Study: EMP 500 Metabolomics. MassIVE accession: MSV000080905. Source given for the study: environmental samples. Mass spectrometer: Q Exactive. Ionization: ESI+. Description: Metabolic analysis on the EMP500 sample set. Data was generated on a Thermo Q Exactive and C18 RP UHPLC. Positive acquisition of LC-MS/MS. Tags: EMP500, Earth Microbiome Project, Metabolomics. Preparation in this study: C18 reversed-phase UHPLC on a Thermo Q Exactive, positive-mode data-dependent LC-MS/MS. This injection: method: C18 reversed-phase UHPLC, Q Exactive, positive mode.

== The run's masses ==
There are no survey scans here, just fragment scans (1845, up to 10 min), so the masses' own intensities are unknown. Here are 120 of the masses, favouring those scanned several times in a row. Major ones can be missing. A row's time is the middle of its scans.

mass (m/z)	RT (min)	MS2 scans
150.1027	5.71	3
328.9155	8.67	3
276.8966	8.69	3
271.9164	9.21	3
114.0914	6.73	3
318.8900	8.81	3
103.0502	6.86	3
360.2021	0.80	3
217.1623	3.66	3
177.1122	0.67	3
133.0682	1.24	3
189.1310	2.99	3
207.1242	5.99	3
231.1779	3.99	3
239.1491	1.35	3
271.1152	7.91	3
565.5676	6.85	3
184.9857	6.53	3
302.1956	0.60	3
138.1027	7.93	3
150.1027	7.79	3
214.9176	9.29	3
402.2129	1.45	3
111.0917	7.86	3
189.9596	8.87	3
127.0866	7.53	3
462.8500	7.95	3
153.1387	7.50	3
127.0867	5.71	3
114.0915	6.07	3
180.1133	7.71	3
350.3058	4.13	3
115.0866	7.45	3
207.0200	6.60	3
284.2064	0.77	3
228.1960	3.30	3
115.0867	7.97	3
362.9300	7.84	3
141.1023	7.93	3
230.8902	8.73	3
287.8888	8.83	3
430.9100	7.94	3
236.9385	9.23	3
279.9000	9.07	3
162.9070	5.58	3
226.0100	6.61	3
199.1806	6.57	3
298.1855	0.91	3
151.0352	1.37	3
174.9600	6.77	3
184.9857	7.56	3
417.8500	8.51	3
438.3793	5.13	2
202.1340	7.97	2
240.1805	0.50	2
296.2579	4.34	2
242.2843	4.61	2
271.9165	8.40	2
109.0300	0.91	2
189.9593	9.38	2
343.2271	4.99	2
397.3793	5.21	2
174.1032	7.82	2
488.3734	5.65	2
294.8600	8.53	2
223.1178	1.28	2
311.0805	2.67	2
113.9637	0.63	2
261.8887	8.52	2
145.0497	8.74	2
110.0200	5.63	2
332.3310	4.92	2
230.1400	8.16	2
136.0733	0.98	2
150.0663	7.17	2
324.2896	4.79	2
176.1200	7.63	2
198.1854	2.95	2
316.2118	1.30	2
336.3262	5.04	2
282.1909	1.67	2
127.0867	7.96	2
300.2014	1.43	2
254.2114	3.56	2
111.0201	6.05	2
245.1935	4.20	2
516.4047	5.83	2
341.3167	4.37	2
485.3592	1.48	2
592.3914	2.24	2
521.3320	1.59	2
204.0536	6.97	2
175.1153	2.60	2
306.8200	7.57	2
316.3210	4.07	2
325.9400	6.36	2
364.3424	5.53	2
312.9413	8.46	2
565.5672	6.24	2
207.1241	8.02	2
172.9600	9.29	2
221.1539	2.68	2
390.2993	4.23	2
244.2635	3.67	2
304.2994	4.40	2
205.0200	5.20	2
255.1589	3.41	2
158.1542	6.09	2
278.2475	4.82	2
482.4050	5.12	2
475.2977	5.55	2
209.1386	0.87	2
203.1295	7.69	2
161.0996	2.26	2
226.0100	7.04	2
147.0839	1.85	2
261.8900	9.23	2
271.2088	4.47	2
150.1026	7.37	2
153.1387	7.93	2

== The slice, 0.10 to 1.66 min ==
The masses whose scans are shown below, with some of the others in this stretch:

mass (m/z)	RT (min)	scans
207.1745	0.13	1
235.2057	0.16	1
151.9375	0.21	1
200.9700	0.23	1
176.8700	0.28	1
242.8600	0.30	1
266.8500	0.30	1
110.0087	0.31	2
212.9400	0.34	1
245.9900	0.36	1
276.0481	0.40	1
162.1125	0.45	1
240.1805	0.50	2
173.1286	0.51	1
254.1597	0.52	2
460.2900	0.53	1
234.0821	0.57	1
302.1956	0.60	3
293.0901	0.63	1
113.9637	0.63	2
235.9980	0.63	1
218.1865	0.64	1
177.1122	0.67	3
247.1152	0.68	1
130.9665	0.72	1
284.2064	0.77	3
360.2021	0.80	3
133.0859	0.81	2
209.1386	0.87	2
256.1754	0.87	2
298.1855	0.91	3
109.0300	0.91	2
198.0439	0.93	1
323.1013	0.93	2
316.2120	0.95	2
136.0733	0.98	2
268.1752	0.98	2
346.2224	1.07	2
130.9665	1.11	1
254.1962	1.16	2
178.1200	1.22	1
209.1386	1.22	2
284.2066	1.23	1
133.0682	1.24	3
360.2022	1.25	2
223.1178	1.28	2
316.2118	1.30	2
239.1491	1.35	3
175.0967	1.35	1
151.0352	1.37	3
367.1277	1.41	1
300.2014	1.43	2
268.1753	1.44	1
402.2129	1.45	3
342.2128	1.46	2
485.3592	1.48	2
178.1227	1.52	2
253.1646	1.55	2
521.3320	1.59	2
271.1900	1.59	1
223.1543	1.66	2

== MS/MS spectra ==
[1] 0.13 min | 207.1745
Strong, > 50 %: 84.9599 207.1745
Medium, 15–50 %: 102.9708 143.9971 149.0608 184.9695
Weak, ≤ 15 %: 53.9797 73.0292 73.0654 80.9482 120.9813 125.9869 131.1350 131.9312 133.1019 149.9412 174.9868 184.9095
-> Tentative composition C14H23O+. This spectrum alone may not be enough to confirm it. Some main peaks are unassigned, so the spectrum may be mixed.

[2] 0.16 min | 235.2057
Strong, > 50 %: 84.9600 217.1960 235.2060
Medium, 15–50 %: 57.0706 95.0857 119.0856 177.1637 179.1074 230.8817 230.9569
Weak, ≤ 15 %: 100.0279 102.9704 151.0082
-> Tentative composition C16H27O+.

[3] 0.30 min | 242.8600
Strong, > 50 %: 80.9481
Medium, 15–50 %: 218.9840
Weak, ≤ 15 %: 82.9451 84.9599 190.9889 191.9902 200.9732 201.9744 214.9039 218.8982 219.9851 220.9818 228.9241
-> Likely inorganic or metal-containing ion. Confidence 0.80.

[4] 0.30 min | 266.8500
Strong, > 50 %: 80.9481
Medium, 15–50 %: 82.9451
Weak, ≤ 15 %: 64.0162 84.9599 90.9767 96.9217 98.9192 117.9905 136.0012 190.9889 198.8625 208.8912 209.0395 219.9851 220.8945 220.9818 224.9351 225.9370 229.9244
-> Likely inorganic or metal-containing ion. Confidence 0.80.

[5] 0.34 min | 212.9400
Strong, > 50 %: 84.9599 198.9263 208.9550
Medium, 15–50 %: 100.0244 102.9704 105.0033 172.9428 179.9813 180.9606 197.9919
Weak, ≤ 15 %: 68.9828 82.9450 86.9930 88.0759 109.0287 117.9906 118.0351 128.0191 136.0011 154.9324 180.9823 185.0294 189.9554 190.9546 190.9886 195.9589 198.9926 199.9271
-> Likely inorganic or metal-containing ion. Confidence 0.65.

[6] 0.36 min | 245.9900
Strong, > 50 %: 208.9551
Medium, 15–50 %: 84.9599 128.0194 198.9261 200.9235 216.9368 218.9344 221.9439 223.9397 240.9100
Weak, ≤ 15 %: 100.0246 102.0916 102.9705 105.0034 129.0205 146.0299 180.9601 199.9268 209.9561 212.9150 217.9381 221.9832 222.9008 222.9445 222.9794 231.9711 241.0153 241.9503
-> Likely inorganic or metal-containing ion. Confidence 0.65.

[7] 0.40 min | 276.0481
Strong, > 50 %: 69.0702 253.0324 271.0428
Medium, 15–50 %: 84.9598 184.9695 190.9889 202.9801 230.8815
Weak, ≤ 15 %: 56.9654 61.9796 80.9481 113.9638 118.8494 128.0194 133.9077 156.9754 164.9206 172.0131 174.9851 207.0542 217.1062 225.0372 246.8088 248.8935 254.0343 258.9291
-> Tentative composition C11H11NNaO6+. This ion alone may not settle the call. Some main peaks are unassigned, so the spectrum may be mixed.

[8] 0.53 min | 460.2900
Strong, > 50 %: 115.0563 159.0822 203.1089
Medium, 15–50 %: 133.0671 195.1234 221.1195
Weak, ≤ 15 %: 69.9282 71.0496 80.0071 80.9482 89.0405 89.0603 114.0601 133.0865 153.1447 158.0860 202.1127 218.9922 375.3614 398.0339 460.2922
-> Low-mass fragments fit 133.0865 C6H13O3+, 89.0603 C4H9O2+, 71.0496 C4H7O+.

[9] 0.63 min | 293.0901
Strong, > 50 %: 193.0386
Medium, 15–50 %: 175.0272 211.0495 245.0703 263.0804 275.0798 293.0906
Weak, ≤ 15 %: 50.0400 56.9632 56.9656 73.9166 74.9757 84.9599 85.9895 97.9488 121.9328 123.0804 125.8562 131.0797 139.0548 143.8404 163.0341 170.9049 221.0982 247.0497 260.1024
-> Tentative composition C12H18KN2O4+. This ion alone may not settle the call. Confidence 0.57.
Assigned peaks: 293.0906 = precursor; 275.0798 = C12H16KN2O3+; 263.0804 = C11H16KN2O3+; 193.0386 = C7H10KN2O2+; 175.0272 = C7H8KN2O+

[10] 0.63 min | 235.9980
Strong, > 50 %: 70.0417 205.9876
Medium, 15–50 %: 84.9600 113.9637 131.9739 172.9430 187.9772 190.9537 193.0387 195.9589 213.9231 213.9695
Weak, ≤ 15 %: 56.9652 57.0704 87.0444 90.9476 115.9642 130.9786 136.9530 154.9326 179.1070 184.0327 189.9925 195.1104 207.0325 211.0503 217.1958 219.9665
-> Likely inorganic or metal-containing ion. Confidence 0.65.

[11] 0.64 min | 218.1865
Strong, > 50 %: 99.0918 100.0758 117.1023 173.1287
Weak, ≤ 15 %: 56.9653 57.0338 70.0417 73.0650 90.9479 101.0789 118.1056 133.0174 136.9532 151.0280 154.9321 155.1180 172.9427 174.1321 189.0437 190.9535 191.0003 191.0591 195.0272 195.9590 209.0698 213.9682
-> C10H24N3O2+; most likely C10H20N2O2 as [M+NH4]+. No structure assigned. Confidence 0.73.
Assigned peaks: 173.1287 = C8H17N2O2+; 155.1180 = C8H15N2O+; 117.1023 = C5H13N2O+; 100.0758 = C5H10NO+; 99.0918 = C5H11N2+

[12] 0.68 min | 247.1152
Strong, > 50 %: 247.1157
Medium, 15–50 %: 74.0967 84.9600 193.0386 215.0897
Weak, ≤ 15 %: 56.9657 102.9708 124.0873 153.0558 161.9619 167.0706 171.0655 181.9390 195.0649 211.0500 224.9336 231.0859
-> Tentative composition C9H20NaO6+. A better scan would help confirm this.

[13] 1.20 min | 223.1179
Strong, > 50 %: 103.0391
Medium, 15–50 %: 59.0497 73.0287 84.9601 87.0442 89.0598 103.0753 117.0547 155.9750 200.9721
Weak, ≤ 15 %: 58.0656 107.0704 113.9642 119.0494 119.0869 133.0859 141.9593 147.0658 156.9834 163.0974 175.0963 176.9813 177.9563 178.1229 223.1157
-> C9H19O6+; most likely C9H18O6 as [M+H]+. No structure assigned. Confidence 0.97.
Assigned peaks: 223.1157 = precursor; 175.0963 = C8H15O4+; 163.0974 = C7H15O4+; 133.0859 = C6H13O3+; 117.0547 = C5H9O3+; 103.0753 = C5H11O2+; 103.0391 = C4H7O3+; 89.0598 = C4H9O2+; 87.0442 = C4H7O2+; 73.0287 = C3H5O2+; 59.0497 = C3H7O+
Ranked candidates for C9H18O6 [M+H]+: 0.12 COCCOCCOCCOC(=O)CO (in silico); 0.88 not listed

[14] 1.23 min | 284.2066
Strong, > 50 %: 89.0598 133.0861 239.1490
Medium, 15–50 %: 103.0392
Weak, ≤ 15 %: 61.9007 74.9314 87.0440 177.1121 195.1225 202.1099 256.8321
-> C12H30NO6+; most likely C12H26O6 as [M+NH4]+. No structure assigned. Confidence 0.91.
Assigned peaks: 239.1490 = C10H23O6+; 195.1225 = C8H19O5+; 133.0861 = C6H13O3+; 103.0392 = C4H7O3+; 89.0598 = C4H9O2+; 87.0440 = C4H7O2+
Ranked candidates for C12H26O6 [M+NH4]+: 0.54 3,6,9,12,15-Pentaoxaheptadecan-1-ol, CCOCCOCCOCCOCCOCCO; 0.46 not listed

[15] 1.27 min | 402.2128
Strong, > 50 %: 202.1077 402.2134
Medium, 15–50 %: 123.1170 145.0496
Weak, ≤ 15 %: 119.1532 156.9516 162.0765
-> C19H32NO8+; most likely C19H31NO8 as [M+H]+. No structure assigned. Confidence 0.97.
Assigned peaks: 402.2134 = precursor; 202.1077 = C9H16NO4+; 162.0765 = C6H12NO4+; 145.0496 = C6H9O4+; 123.1170 = C9H15+
Ranked candidates for C19H31NO8 [M+H]+: 0.22 CC1(C)CC(OC(=O)CCC(=O)O)CC(C)(C)N1CCOC(=O)CCC(=O)O (in silico); 0.78 not listed

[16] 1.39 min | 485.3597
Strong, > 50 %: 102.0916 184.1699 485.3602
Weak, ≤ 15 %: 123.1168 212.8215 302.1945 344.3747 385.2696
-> C26H49N2O6+; most likely C26H48N2O6 as [M+H]+. No structure assigned. Confidence 0.98.
Assigned peaks: 485.3602 = precursor; 385.2696 = C20H37N2O5+; 184.1699 = C11H22NO+; 123.1168 = C9H15+; 102.0916 = C5H12NO+
Ranked candidates for C26H48N2O6 [M+H]+: 0.49 CC1(C)CC(OC(=O)CCC(=O)OC2CC(C)(C)N(CCO)C(C)(C)C2)CC(C)(C)N1CCO; 0.05 CCON1C(C)(C)CC(OC(=O)CCC(=O)OC2CC(C)(C)N(OCC)C(C)(C)C2)CC1(C)C; 0.46 not listed

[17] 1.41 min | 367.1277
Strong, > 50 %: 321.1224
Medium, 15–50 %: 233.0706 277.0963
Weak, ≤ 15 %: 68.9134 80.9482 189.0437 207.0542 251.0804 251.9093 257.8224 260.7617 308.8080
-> Neutral losses: CH2O2 to 321.1224. Formula candidates: C12H23N4O7S+ 0.17.

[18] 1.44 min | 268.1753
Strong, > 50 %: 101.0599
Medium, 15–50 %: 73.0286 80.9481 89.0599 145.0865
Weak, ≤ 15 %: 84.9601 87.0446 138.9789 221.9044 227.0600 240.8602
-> C11H26NO6+; most likely C11H22O6 as [M+NH4]+. No structure assigned. Confidence 0.98.
Assigned peaks: 145.0865 = C7H13O3+; 101.0599 = C5H9O2+; 89.0599 = C4H9O2+; 87.0446 = C4H7O2+; 73.0286 = C3H5O2+

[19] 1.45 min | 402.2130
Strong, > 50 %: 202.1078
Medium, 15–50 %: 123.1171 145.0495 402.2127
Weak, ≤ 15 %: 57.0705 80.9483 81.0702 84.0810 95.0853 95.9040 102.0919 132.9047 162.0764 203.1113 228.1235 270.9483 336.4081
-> C19H32NO8+; most likely C19H31NO8 as [M+H]+. No structure assigned. Confidence 0.98.
Assigned peaks: 402.2127 = precursor; 202.1078 = C9H16NO4+; 162.0764 = C6H12NO4+; 145.0495 = C6H9O4+; 123.1171 = C9H15+; 81.0702 = C6H9+
Ranked candidates for C19H31NO8 [M+H]+: 0.22 CC1(C)CC(OC(=O)CCC(=O)O)CC(C)(C)N1CCOC(=O)CCC(=O)O (in silico); 0.78 not listed

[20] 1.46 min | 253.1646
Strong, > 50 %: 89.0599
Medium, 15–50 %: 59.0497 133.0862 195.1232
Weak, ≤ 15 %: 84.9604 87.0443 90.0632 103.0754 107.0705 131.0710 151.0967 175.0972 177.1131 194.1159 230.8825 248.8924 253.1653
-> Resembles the [M+H]+ spectrum of Tetraethyleneglycol monobutyl ether (CCCCOCCOCCOCCOCCO, m/z 251.1853); the precursor differs by +O -CH2. Ion C11H25O6+, neutral C11H24O6. The scaffold is a hypothesis.
Assigned peaks: 253.1653 = precursor; 195.1232 = C8H19O5+; 177.1131 = C8H17O4+; 151.0967 = C6H15O4+; 133.0862 = C6H13O3+; 107.0705 = C4H11O3+; 103.0754 = C5H11O2+; 89.0599 = C4H9O2+; 87.0443 = C4H7O2+; 59.0497 = C3H7O+

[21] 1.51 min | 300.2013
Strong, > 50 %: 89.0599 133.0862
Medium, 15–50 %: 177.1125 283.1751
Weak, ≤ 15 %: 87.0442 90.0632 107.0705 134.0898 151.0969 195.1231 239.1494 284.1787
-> Hexaethylene glycol, OCCOCCOCCOCCOCCOCCO; C12H26O7, [M+NH4]+. No standard was run. Confidence 0.95. Class: Organooxygen compounds.
Assigned peaks: 283.1751 = C12H27O7+; 133.0862 = C6H13O3+; 89.0599 = C4H9O2+
Ranked candidates for C12H26O7 [M+NH4]+: 0.95 Hexaethylene glycol, OCCOCCOCCOCCOCCOCCO; 0.05 not listed

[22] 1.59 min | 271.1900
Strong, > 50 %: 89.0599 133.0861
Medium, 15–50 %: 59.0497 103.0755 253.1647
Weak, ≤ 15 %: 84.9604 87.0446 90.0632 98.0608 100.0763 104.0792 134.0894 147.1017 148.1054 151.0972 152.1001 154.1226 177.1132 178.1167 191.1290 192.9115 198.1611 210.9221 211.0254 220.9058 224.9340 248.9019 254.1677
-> Low-mass fragments fit 147.1017 C7H15O3+, 133.0861 C6H13O3+, 103.0755 C5H11O2+, 89.0599 C4H9O2+, 59.0497 C3H7O+. Possible markers: 133.0861 (polyethylene glycol unit), 89.0599 (polyethylene glycol unit).

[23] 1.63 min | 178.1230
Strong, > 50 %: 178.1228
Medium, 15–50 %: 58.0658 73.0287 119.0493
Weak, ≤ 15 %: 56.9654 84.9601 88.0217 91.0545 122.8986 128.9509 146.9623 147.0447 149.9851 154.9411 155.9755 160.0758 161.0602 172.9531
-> The ion is C11H16NO+. Confidence 1.00.
Assigned peaks: 178.1228 = precursor; 119.0493 = C8H7O+; 91.0545 = C7H7+; 58.0658 = C3H8N+
Ranked candidates for C11H16NO [M]+: 0.40 trimethyl(phenacyl)azanium, C[N+](C)(C)CC(=O)c1ccccc1; 0.14 (2-formylphenyl)methyl-trimethylazanium, C[N+](C)(C)Cc1ccccc1C=O; 0.10 (3-formylphenyl)methyl-trimethylazanium, C[N+](C)(C)Cc1cccc(C=O)c1; 0.03 (4-formylphenyl)methyl-trimethylazanium, C[N+](C)(C)Cc1ccc(C=O)cc1; 0.33 not listed

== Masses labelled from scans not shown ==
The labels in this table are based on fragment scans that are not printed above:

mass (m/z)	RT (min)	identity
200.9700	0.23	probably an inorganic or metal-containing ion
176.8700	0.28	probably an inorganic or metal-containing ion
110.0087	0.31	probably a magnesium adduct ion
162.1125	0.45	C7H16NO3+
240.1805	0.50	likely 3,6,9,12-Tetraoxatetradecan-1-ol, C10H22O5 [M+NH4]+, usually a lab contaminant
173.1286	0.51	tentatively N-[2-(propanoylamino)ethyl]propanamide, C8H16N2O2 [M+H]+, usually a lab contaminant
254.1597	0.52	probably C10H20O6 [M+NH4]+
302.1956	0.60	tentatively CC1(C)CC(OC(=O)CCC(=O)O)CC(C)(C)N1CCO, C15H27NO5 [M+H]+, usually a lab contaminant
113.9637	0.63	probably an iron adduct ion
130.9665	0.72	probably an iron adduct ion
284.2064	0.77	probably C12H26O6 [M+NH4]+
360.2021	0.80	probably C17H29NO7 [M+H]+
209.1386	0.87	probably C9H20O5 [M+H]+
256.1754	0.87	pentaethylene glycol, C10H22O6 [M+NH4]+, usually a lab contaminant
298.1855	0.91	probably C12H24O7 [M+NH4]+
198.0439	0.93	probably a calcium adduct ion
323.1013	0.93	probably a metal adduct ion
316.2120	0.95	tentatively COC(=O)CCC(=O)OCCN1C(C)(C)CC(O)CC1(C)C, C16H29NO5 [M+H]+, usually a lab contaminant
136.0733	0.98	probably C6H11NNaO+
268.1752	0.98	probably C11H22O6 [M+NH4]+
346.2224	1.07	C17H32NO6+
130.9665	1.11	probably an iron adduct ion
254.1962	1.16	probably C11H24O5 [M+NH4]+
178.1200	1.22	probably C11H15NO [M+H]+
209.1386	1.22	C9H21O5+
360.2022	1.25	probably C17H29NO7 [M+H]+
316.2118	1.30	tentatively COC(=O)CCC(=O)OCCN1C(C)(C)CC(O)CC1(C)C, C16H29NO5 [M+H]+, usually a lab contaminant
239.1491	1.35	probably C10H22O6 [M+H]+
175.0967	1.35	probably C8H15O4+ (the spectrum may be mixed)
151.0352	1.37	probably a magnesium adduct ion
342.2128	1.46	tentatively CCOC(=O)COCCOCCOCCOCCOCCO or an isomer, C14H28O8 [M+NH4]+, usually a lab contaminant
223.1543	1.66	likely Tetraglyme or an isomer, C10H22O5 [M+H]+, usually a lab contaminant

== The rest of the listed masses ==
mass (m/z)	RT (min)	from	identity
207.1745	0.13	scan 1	tentatively C14H23O+ (the spectrum may be mixed)
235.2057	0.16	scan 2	tentatively C16H27O+
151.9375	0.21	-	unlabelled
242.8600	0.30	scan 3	probably an inorganic or metal-containing ion
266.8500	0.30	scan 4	probably an inorganic or metal-containing ion
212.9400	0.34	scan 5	probably an inorganic or metal-containing ion
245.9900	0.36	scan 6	probably an inorganic or metal-containing ion
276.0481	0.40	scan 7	tentatively C11H11NNaO6+ (the spectrum may be mixed)
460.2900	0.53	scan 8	unlabelled
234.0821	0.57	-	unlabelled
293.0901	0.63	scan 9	tentatively C12H18KN2O4+
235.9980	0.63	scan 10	probably an inorganic or metal-containing ion
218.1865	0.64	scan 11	probably C10H20N2O2 [M+NH4]+
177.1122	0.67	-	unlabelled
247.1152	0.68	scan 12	tentatively C9H20NaO6+
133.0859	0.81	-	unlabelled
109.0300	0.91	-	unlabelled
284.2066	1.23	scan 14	probably C12H26O6 [M+NH4]+, in a PEG-type series, so probably a contaminant
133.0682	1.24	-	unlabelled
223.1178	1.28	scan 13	probably C9H18O6 [M+H]+
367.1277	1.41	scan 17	unlabelled
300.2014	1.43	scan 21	Hexaethylene glycol, C12H26O7 [M+NH4]+, usually a lab contaminant
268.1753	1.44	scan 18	probably C11H22O6 [M+NH4]+
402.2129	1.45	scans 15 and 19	probably C19H31NO8 [M+H]+
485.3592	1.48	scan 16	probably C26H48N2O6 [M+H]+
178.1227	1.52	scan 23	C11H16NO+
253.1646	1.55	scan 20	probably C11H24O6 [M+H]+
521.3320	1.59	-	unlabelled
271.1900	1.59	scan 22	unlabelled